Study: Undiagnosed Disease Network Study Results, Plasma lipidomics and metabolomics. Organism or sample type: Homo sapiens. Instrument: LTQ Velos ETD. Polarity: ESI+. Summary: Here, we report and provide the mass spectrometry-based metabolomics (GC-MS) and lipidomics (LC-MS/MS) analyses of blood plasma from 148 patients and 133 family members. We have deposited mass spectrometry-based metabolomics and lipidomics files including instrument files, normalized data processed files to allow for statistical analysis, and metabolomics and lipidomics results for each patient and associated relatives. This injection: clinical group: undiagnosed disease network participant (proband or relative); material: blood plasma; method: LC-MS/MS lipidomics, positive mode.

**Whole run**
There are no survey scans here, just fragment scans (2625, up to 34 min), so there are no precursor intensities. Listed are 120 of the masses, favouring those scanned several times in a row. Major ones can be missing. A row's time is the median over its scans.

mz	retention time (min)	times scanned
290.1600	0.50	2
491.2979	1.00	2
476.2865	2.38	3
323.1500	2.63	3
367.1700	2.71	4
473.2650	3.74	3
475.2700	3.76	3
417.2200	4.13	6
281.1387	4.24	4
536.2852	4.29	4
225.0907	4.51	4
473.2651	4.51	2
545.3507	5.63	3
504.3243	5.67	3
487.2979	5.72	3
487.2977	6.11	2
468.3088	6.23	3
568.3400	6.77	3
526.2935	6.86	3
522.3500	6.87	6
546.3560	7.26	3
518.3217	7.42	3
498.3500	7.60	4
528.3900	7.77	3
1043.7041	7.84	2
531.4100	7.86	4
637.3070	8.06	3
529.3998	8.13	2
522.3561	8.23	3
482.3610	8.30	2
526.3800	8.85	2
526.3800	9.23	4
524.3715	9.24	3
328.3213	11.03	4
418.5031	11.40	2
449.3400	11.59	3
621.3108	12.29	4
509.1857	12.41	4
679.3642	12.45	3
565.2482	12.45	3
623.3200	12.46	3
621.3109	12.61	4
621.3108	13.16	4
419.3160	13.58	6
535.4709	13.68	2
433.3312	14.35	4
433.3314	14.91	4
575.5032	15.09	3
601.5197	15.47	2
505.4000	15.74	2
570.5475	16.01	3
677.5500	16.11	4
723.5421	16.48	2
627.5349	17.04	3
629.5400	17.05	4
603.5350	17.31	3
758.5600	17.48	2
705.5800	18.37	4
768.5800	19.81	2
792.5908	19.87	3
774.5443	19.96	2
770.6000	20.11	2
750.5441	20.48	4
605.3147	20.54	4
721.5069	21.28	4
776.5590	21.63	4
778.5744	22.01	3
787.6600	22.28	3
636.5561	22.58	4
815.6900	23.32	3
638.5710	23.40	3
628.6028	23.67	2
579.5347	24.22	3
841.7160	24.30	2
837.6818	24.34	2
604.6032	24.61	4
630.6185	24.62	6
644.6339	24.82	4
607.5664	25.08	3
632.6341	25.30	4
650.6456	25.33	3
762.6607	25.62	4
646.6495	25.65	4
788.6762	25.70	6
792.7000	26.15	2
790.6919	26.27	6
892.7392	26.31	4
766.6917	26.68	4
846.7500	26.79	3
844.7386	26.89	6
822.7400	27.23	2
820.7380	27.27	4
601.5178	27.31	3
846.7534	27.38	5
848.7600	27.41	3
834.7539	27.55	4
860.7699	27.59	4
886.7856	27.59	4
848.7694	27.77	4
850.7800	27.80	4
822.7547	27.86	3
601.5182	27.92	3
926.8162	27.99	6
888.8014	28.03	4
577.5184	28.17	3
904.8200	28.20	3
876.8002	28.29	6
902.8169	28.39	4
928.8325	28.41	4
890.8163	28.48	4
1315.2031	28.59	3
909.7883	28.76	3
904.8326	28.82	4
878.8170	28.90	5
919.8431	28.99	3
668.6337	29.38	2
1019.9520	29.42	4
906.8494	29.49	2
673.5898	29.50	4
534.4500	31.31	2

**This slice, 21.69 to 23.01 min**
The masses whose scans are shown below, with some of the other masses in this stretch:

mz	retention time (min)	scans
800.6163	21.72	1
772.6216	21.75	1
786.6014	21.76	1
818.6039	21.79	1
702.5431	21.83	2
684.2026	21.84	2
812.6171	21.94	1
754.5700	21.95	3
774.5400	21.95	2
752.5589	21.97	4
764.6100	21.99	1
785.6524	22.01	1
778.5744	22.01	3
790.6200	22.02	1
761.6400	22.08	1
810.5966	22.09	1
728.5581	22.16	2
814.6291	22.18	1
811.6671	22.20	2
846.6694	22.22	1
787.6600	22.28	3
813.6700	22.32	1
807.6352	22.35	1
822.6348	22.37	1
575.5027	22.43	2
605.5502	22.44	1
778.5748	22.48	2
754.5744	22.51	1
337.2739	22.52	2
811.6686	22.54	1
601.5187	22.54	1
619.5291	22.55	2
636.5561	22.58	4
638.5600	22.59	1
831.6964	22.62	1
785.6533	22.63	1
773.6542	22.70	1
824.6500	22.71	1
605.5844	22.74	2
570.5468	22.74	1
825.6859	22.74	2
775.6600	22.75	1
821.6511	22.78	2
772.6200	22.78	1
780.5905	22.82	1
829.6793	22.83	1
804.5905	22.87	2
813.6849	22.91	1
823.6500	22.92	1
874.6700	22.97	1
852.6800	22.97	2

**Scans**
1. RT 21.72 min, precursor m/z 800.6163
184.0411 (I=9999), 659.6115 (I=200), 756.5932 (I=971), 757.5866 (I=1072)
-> Ion formula probably C45H87NO8P+. This scan alone may not settle the call.

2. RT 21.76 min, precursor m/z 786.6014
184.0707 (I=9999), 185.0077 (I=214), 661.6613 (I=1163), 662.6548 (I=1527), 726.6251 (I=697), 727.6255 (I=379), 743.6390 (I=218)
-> Ion formula C44H85NO8P+; adduct and structure open.

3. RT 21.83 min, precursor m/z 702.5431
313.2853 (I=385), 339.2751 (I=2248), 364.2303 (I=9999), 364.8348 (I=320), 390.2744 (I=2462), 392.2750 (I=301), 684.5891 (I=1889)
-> Ion formula probably C39H77NO7P+. This scan alone may not settle the call. (p = 0.69)

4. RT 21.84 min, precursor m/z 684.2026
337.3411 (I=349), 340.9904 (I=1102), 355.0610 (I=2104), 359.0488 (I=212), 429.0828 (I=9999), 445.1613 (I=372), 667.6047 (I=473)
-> Likely siloxane background ion. This scan alone may not settle the call. (p = 0.93)

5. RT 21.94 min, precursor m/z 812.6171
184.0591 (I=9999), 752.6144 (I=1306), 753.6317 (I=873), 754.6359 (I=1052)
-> Ion formula probably C46H87NO8P+. This scan alone may not settle the call.

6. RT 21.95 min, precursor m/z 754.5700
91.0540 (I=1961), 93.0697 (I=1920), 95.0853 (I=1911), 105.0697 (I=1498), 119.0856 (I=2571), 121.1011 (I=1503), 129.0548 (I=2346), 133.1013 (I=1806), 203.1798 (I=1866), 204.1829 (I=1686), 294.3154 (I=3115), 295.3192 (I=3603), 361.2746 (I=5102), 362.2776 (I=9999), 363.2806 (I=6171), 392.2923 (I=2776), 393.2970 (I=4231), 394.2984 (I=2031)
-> Fragments with one fitting formula: 133.1013 C10H13+, 129.0548 C6H9O3+, 121.1011 C9H13+, 119.0856 C9H11+, 105.0697 C8H9+, 95.0853 C7H11+, 93.0697 C7H9+, 91.0540 C7H7+. Often a marker: 91.0540 (benzyl or tropylium); isomers are possible.

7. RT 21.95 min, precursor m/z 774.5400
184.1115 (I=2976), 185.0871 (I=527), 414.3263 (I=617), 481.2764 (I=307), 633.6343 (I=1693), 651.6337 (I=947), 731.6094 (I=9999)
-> Ion formula probably C45H77NO7P+. This scan alone may not settle the call. Much of the strong signal is not assigned to this ion.

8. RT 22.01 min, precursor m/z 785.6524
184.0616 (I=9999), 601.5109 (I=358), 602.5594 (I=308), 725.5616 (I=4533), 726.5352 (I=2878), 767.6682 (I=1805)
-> Likely the lipid SM 40:2;O2 (C45H89N2O6P, [M+H]+). (p = 0.87)

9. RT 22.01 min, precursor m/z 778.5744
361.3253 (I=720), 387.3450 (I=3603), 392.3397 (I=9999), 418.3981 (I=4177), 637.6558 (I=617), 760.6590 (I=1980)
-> Ion formula C45H81NO7P+; adduct and structure open. This scan alone may not settle the call.

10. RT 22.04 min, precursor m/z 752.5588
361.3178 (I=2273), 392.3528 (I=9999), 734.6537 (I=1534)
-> Ion formula probably C43H79NO7P+. This scan alone may not settle the call. (p = 0.89).
Fragment ions: 392.3528 = C25H46NO2+

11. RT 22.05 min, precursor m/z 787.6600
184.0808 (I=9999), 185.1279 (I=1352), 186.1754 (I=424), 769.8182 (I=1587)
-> Ion formula probably C45H90N2O6P+. What was isolated is the M+2 isotope of that ion.

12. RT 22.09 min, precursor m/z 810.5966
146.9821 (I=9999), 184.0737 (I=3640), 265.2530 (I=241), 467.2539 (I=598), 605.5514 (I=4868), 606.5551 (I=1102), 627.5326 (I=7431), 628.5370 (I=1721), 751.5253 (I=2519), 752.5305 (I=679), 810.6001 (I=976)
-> Ion formula C44H86NNaO8P+; adduct and structure open. This scan alone may not settle the call. (p = 0.90).
Fragment ions: 146.9821 = C2H5NaO4P+; 467.2539 = C23H41NaO6P+; 605.5514 = C39H73O4+; 751.5253 = C41H77NaO8P+; 810.6001 = precursor

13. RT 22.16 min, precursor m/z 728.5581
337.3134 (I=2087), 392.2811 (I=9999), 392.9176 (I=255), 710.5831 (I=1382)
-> Ion formula C41H79NO7P+; adduct and structure open. This scan alone may not settle the call. (p = 0.95).
Fragment ions: 392.2811 = C23H38NO4+

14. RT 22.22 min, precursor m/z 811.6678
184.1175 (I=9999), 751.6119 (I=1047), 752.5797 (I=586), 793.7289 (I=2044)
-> Ion formula probably C47H92N2O6P+. This scan alone may not settle the call. Much of the strong signal is not assigned to this ion.

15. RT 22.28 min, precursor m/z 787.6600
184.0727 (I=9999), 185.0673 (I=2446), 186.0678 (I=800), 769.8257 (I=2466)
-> Tentatively the lipid SM 40:2;O2 (C45H89N2O6P, [M+H]+). What was isolated is the M+2 isotope of that ion. (p = 0.56)

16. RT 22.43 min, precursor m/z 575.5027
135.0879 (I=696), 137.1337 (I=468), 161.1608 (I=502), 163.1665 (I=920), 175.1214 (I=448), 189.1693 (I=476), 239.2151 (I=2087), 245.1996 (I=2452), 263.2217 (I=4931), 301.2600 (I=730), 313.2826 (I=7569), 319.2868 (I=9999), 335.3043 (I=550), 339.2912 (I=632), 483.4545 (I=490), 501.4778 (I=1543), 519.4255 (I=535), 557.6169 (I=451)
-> Ion formula C37H67O4+; adduct and structure open. This scan alone may not settle the call.

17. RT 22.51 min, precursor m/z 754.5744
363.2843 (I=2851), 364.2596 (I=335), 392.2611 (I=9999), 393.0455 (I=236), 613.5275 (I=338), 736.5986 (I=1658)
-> Ion formula probably C43H81NO7P+.

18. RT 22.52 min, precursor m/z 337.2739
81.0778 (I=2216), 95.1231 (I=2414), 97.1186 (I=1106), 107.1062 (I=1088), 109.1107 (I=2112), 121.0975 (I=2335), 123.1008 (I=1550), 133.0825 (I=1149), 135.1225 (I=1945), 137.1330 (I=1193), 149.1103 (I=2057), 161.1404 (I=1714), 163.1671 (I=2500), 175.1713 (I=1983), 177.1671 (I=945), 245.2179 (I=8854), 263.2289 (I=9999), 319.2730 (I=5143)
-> Fragments with one fitting formula: 161.1404 C6H17N4O+, 137.1330 C10H17+, 121.0975 C4H13N2O2+.

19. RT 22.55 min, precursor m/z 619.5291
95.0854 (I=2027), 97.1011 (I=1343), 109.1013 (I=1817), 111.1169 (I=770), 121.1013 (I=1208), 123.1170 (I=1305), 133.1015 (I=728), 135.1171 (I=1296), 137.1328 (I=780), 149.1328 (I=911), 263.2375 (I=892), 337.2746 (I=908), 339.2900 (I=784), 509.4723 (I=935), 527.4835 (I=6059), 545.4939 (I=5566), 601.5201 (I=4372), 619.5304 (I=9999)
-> Likely formula C39H70O5 ([M+H]+, ion C39H71O5+). (p = 0.85).
Fragment ions: 95.0854 = C7H11+; 97.1011 = C7H13+; 109.1013 = C8H13+; 111.1169 = C8H15+; 121.1013 = C9H13+; 123.1170 = C9H15+; 133.1015 = C10H13+; 135.1171 = C10H15+; 137.1328 = C10H17+; 149.1328 = C11H17+; 263.2375 = C18H31O+; 337.2746 = C21H37O3+; 339.2900 = C21H39O3+; 509.4723 = C36H61O+; 527.4835 = C36H63O2+; 545.4939 = C36H65O3+; 601.5201 = C39H69O4+; 619.5304 = precursor

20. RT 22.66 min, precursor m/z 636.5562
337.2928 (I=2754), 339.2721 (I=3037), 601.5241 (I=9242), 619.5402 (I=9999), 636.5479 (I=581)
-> Appears at about the same time as scan 19, and together they fit one molecule, C39H70O5, as [M+H]+ there and [M+NH4]+ here. That would make the ion C39H74NO5+.

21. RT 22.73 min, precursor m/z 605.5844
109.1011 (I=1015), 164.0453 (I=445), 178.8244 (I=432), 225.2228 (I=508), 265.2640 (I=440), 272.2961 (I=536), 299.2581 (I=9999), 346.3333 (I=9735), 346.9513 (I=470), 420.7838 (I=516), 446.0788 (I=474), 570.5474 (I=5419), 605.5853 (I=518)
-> Likely inorganic or metal-containing ion. This scan alone may not settle the call. (p = 0.78)

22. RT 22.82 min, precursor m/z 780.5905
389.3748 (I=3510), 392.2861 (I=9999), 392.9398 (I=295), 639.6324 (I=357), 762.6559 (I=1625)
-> Ion formula C45H83NO7P+; adduct and structure open. This scan alone may not settle the call.

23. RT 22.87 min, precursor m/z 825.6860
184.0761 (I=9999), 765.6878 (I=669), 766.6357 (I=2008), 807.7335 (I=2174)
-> Likely the lipid SM 43:3;O2 (C48H93N2O6P, [M+H]+). This scan alone may not settle the call. (p = 0.74).
Fragment ions: 184.0761 = C12H10NO+; 766.6357 = C45H87N2O5P+•

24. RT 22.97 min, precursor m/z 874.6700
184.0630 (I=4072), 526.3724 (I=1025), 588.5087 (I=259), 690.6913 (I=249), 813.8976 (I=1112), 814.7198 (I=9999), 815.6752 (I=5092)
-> Ion formula probably C52H93NO7P+. This scan alone may not settle the call.

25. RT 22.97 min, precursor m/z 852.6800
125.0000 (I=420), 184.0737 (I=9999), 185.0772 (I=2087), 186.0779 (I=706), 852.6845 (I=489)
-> Likely formula C50H94NO7P ([M+H]+, ion C50H95NO7P+). This scan alone may not settle the call. (p = 0.88).
Fragment ions: 125.0000 = C2H6O4P+; 184.0737 = C5H15NO4P+; 852.6845 = precursor

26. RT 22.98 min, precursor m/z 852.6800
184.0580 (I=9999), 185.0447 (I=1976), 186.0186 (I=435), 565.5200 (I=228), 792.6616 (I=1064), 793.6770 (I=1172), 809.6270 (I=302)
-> Ion formula probably C50H95NO7P+. This scan alone may not settle the call.

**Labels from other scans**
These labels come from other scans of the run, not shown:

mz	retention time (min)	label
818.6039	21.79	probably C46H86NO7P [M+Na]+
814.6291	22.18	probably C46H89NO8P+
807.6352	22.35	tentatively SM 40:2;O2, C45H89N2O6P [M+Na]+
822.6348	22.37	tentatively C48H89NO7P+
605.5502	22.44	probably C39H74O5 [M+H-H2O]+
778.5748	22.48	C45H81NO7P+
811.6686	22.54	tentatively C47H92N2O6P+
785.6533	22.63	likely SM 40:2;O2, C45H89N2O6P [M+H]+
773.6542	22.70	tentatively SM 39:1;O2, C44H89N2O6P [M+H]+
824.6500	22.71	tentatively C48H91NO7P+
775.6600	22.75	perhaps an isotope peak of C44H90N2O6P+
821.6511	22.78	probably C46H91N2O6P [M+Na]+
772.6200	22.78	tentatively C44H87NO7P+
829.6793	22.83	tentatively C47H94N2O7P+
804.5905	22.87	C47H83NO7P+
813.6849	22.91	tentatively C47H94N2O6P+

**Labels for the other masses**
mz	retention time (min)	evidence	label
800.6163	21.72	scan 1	tentatively C45H87NO8P+
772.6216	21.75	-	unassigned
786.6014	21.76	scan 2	probably C44H85NO8P+
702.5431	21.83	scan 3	tentatively C39H77NO7P+
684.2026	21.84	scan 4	probably a siloxane background ion
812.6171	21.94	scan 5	tentatively C46H87NO8P+
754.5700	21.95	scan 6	unassigned
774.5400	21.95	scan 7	tentatively C45H77NO7P+ (the spectrum may be mixed)
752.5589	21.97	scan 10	tentatively C43H79NO7P+
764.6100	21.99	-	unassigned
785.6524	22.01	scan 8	likely SM 40:2;O2, C45H89N2O6P [M+H]+
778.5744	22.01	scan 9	probably C45H81NO7P+
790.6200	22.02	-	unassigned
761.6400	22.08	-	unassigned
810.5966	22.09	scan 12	probably C44H86NNaO8P+
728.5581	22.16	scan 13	probably C41H79NO7P+
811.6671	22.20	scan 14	tentatively C47H92N2O6P+ (the spectrum may be mixed)
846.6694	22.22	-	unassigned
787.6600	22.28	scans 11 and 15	perhaps an isotope peak of C45H90N2O6P+
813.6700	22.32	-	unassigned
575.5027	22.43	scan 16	probably C37H67O4+
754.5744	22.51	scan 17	tentatively C43H81NO7P+
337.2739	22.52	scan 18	unassigned
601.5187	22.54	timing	probably [M+H-H2O]+ of the molecule that gives 619.5291 (C39H70O5)
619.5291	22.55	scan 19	probably C39H70O5 [M+H]+
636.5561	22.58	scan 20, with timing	probably [M+NH4]+ of the molecule that gives 619.5291 (C39H70O5)
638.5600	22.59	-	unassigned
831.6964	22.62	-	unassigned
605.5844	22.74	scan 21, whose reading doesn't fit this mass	unassigned
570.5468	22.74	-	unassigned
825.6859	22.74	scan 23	likely SM 43:3;O2, C48H93N2O6P [M+H]+
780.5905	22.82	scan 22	probably C45H83NO7P+
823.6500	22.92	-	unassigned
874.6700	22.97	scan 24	tentatively C52H93NO7P+
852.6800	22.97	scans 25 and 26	probably C50H94NO7P [M+H]+

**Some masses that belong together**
- At 22.55 min, 3 masses probably come from one molecule, C39H70O5: 619.5291 [M+H]+, 636.5561 [M+NH4]+ and 601.5187 [M+H-H2O]+.